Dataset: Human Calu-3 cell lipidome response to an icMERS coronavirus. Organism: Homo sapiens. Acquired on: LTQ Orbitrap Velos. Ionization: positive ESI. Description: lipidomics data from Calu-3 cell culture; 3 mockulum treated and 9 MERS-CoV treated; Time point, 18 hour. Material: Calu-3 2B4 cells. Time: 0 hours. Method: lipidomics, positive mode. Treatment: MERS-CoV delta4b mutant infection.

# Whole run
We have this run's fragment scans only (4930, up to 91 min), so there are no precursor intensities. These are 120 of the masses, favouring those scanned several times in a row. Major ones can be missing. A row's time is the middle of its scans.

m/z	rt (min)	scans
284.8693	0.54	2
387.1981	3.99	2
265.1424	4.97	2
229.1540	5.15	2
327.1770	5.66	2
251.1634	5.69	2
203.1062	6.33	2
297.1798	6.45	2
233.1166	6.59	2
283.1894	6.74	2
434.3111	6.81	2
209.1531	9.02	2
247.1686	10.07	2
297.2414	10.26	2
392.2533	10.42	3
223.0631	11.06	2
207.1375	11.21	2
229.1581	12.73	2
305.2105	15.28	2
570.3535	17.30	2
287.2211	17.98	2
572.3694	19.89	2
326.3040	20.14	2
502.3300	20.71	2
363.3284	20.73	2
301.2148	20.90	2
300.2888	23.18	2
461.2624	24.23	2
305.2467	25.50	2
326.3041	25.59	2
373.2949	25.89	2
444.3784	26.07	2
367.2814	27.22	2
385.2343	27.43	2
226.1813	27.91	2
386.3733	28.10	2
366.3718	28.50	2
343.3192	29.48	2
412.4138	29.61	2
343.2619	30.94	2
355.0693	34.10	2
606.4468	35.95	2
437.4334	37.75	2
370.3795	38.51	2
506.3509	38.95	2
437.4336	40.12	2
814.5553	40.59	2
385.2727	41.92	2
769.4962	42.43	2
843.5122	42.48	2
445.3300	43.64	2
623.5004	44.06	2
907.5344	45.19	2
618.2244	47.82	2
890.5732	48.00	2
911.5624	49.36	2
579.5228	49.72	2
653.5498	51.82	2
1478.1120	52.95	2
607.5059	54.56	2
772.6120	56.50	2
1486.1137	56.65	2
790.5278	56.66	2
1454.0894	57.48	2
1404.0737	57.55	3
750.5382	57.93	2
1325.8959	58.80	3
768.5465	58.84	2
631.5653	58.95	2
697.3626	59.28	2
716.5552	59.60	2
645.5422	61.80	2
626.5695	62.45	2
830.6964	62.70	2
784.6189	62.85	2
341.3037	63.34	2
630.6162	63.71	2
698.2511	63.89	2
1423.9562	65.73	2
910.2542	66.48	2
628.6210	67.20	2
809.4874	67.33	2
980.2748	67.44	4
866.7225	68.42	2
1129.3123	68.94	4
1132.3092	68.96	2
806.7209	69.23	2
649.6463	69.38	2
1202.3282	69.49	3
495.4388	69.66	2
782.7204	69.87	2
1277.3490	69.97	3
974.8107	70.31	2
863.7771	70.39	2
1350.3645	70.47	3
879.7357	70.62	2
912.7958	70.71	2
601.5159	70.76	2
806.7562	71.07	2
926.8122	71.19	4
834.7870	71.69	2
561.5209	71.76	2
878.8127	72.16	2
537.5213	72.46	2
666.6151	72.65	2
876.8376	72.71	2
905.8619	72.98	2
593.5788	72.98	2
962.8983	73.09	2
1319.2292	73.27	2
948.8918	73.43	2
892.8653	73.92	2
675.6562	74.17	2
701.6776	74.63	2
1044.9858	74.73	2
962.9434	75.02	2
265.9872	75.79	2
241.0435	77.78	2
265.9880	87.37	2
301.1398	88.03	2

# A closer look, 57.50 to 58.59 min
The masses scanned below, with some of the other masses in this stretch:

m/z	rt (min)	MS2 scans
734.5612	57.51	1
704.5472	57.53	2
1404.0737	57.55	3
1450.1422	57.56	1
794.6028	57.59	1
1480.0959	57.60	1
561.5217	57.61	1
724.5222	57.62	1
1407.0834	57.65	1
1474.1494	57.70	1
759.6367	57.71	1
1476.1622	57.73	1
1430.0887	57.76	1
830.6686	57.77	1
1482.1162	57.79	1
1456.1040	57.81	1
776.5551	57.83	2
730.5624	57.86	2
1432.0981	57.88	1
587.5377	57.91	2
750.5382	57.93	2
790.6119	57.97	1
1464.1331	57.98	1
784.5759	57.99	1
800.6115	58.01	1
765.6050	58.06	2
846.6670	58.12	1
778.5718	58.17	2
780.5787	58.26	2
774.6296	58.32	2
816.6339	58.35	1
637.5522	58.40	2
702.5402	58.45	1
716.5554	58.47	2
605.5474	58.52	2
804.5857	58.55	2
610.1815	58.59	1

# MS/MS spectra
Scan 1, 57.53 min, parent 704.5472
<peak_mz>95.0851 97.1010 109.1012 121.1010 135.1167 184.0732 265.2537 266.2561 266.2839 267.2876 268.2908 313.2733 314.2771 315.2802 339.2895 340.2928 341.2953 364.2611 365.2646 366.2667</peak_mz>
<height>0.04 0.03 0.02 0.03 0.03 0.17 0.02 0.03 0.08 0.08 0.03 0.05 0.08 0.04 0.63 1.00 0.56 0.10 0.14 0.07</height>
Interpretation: Ion formula probably C39H77NO7P+. Confidence 0.89. Class: Glycerophospholipids. The selected precursor is its M+2 isotope peak.

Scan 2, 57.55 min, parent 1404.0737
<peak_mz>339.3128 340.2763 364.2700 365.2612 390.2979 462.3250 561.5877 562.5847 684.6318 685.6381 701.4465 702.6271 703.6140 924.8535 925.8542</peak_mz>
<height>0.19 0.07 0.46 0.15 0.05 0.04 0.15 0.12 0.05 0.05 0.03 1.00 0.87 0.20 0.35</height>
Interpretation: Ion formula probably C78H153N2O14P2+. Another ion of the same compound would help confirm this. Some main peaks are unassigned, so the spectrum may be mixed.

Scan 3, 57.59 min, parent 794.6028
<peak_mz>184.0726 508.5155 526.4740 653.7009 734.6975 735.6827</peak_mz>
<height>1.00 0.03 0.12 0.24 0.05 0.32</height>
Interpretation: ether phosphatidylcholine; PC O-38:5; C46H84NO7P; [M+H]+.
Annotated peaks: 184.0726: C5H15NO4P+

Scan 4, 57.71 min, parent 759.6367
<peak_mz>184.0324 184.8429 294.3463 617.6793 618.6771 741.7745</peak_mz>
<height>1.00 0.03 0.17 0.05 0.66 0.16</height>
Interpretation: Ion formula probably C43H88N2O6P+. This scan alone may not settle the call.

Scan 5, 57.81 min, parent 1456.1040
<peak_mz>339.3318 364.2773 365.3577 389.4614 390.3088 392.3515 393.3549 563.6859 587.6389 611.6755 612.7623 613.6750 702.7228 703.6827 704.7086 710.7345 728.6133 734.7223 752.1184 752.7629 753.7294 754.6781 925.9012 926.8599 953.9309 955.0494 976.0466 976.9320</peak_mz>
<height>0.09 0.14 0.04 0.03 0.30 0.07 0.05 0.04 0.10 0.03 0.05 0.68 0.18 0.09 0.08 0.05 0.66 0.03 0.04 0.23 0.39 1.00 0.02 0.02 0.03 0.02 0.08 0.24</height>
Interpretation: Ion formula probably C82H157N2O14P2+. Another ion of the same compound would help confirm this. Some main peaks are unassigned, so the spectrum may be mixed.

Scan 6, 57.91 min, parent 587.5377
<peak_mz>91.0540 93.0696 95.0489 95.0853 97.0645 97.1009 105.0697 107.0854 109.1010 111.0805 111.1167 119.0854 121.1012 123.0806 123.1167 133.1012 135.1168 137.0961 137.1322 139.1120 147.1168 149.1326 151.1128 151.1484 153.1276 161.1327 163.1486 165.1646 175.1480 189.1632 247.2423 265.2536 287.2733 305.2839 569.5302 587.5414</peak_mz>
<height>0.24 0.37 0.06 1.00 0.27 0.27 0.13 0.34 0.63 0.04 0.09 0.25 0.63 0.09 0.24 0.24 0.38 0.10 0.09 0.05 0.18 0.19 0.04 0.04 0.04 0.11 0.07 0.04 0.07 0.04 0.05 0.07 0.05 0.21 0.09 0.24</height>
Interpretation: Ion formula probably C39H71O3+. Confidence 0.71.
Annotated peaks: 91.0540: C7H7+; 93.0696: C7H9+; 95.0489: C6H7O+; 95.0853: C7H11+; 97.0645: C6H9O+; 97.1009: C7H13+; 105.0697: C8H9+; 107.0854: C8H11+; 109.1010: C8H13+; 111.0805: C7H11O+; 111.1167: C8H15+; 119.0854: C9H11+; 121.1012: C9H13+; 123.0806: C8H11O+; 123.1167: C9H15+; 133.1012: C10H13+; 135.1168: C10H15+; 137.0961: C9H13O+; 137.1322: C10H17+; 139.1120: C9H15O+; 147.1168: C11H15+; 149.1326: C11H17+; 151.1484: C11H19+; 153.1276: C10H17O+; 161.1327: C12H17+; 163.1486: C12H19+; 165.1646: C12H21+; 175.1480: C13H19+; 189.1632: C14H21+; 247.2423: C18H31+; 265.2536: C18H33O+; 287.2733: C21H35+; 305.2839: C21H37O+; 569.5302: C39H69O2+; 587.5414: precursor

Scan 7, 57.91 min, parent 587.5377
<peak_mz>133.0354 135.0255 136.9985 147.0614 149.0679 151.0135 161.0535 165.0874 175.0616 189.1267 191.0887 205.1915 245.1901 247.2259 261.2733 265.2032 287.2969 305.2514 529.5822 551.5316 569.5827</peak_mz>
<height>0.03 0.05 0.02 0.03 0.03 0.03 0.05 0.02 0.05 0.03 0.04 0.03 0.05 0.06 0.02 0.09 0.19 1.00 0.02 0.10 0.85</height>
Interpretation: Ion formula probably C39H71O3+. This scan alone may not settle the call. Some main peaks are unassigned, so the spectrum may be mixed.

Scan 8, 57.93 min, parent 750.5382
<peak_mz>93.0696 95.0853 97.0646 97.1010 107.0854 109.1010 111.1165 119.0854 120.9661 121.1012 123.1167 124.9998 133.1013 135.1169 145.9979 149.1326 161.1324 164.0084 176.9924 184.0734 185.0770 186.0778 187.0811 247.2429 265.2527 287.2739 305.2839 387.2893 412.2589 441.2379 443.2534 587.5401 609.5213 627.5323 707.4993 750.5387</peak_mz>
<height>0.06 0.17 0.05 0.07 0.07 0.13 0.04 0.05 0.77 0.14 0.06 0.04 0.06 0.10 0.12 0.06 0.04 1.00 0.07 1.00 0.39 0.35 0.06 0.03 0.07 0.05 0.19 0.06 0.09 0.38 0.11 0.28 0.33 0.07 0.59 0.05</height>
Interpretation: Ion formula probably C41H78NNaO7P+. Confidence 0.89. Class: Glycerophospholipids. This scan alone may not settle the call.
Annotated peaks: 93.0696: C7H9+; 95.0853: C7H11+; 97.0646: C6H9O+; 97.1010: C7H13+; 107.0854: C8H11+; 109.1010: C8H13+; 119.0854: C9H11+; 121.1012: C9H13+; 123.1167: C9H15+; 133.1013: C10H13+; 135.1169: C10H15+; 145.9979: C2H6NNaO3P+; 149.1326: C11H17+; 161.1324: C12H17+; 164.0084: C2H8NNaO4P+; 176.9924: C3H7NaO5P+; 265.2527: C18H33O+; 287.2739: C21H35+; 305.2839: C21H37O+; 387.2893: C25H39O3+; 412.2589: C20H40NNaO4P+; 587.5401: C39H71O3+; 609.5213: C39H70NaO3+; 627.5323: C39H72NaO4+; 707.4993: C39H73NaO7P+; 750.5387: precursor

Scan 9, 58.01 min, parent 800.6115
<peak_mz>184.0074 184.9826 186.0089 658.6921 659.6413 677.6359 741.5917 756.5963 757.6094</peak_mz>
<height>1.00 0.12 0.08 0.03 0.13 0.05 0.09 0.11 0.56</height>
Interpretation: Ion formula probably C45H87NO8P+. This scan alone may not settle the call. Confidence 0.70.
Annotated peaks: 757.6094: C44H86O7P+

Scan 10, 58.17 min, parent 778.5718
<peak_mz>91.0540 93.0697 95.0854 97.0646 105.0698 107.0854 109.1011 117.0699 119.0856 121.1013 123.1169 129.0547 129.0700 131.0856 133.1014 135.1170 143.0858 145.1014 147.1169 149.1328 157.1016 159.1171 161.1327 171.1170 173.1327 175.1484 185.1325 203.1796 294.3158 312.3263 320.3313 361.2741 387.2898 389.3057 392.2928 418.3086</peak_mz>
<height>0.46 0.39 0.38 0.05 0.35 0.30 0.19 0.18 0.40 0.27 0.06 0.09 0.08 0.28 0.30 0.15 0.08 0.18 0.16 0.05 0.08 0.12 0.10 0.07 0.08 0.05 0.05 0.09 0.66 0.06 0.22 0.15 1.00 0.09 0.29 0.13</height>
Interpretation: The ion is C45H81NO7P+. Confidence 1.00. Class: Glycerophospholipids.
Annotated peaks: 91.0540: C7H7+; 93.0697: C7H9+; 95.0854: C7H11+; 97.0646: C6H9O+; 105.0698: C8H9+; 107.0854: C8H11+; 109.1011: C8H13+; 117.0699: C9H9+; 119.0856: C9H11+; 121.1013: C9H13+; 123.1169: C9H15+; 129.0547: C6H9O3+; 129.0700: C10H9+; 131.0856: C10H11+; 133.1014: C10H13+; 135.1170: C10H15+; 143.0858: C11H11+; 145.1014: C11H13+; 147.1169: C11H15+; 149.1328: C11H17+; 157.1016: C12H13+; 159.1171: C12H15+; 161.1327: C12H17+; 171.1170: C13H15+; 173.1327: C13H17+; 175.1484: C13H19+; 185.1325: C14H17+; 203.1796: C15H23+; 294.3158: C20H40N+; 312.3263: C20H42NO+; 320.3313: C22H42N+; 361.2741: C23H37O3+; 387.2898: C25H39O3+; 389.3057: C25H41O3+

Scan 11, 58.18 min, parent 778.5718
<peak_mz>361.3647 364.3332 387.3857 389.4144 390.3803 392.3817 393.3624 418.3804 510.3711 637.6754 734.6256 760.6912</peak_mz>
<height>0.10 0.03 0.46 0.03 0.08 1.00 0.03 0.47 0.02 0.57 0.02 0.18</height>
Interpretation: The ion is C45H81NO7P+. This scan alone may not settle the call. Some main peaks are unassigned, so the spectrum may be mixed.

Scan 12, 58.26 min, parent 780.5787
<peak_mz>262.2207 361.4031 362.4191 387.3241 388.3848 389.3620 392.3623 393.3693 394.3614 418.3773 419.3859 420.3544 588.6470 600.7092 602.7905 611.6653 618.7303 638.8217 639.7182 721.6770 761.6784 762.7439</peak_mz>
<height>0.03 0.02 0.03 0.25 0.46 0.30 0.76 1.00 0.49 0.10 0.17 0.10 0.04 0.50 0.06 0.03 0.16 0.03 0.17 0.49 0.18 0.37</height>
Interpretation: Ion formula probably C45H81NO7P+. The selected precursor is its M+2 isotope peak.

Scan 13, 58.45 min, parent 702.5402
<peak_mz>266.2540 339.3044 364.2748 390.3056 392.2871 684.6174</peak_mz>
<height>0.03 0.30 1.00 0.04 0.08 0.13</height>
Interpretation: Ion formula probably C39H77NO7P+. Confidence 0.88. Class: Glycerophospholipids. This scan alone may not settle the call.
Annotated peaks: 339.3044: C25H39+

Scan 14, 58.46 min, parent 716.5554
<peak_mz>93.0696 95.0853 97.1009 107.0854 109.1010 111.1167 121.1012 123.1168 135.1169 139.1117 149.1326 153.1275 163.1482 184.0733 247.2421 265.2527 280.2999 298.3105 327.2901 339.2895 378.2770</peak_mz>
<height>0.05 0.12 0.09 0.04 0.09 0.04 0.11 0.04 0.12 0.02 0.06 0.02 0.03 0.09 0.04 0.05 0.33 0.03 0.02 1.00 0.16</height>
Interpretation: Ion C40H79NO7P+, likely [M+H]+ of C40H78NO7P; structure open. Confidence 0.95. Class: Glycerophospholipids.
Annotated peaks: 93.0696: C7H9+; 95.0853: C7H11+; 97.1009: C7H13+; 107.0854: C8H11+; 109.1010: C8H13+; 111.1167: C8H15+; 121.1012: C9H13+; 135.1169: C10H15+; 149.1326: C11H17+; 184.0733: C5H15NO4P+; 247.2421: C18H31+; 265.2527: C18H33O+; 280.2999: C19H38N+; 339.2895: C21H39O3+; 378.2770: C19H41NO4P+

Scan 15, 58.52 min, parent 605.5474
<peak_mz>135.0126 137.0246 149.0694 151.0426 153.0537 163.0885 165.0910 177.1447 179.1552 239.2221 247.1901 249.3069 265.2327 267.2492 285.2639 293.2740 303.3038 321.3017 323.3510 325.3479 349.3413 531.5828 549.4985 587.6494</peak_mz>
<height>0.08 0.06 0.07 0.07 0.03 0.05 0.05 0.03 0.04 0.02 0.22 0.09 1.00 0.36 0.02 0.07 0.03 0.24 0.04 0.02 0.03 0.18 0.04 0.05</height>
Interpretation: The ion is C39H73O4+. This scan alone may not settle the call. Some main peaks are unassigned, so the spectrum may be mixed.

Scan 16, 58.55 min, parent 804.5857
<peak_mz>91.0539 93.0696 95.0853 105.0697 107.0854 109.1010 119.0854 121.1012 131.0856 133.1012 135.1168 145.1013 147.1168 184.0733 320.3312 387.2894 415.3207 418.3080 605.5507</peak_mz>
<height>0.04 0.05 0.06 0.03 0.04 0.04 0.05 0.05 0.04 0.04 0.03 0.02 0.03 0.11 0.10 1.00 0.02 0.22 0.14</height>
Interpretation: The ion is C47H83NO7P+. Confidence 0.96. Class: Glycerophospholipids.
Annotated peaks: 91.0539: C7H7+; 93.0696: C7H9+; 95.0853: C7H11+; 119.0854: C9H11+; 121.1012: C9H13+; 133.1012: C10H13+; 184.0733: C5H15NO4P+; 320.3312: C22H42N+; 387.2894: C25H39O3+; 418.3080: C22H45NO4P+; 605.5507: C39H73O4+

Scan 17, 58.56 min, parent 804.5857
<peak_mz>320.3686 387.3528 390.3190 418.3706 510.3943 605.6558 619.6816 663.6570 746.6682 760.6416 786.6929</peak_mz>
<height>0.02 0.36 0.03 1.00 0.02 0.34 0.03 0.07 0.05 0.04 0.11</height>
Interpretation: The ion is C47H83NO7P+. Confidence 0.94. Class: Glycerophospholipids. This scan alone may not settle the call.

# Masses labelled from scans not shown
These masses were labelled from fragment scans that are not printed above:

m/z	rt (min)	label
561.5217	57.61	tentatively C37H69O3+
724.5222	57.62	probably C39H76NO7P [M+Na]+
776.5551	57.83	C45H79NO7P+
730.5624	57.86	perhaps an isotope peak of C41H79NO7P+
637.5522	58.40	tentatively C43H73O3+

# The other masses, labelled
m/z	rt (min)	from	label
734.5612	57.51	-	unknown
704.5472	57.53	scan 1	perhaps an isotope peak of C39H77NO7P+
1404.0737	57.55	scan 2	tentatively C78H153N2O14P2+ (the spectrum may be mixed)
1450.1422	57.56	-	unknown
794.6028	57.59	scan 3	PC O-38:5, C46H84NO7P [M+H]+
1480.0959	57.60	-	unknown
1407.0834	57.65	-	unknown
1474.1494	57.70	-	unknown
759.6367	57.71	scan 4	tentatively C43H88N2O6P+
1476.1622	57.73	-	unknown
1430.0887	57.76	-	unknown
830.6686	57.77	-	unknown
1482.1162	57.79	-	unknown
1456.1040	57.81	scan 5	tentatively C82H157N2O14P2+ (the spectrum may be mixed)
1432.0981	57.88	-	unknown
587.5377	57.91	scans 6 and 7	tentatively C39H71O3+
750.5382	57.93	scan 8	tentatively C41H78NNaO7P+
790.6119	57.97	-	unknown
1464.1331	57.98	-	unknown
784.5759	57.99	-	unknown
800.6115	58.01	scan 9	tentatively C45H87NO8P+
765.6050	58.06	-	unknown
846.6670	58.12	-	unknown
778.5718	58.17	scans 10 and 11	C45H81NO7P+
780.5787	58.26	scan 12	perhaps an isotope peak of C45H81NO7P+
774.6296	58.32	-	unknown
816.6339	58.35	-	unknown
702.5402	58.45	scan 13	tentatively C39H77NO7P+
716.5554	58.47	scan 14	probably C40H78NO7P [M+H]+
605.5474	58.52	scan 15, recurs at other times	probably C39H73O4+ (the spectrum may be mixed) (perhaps background, or a peak's tail)
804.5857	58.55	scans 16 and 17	C47H83NO7P+
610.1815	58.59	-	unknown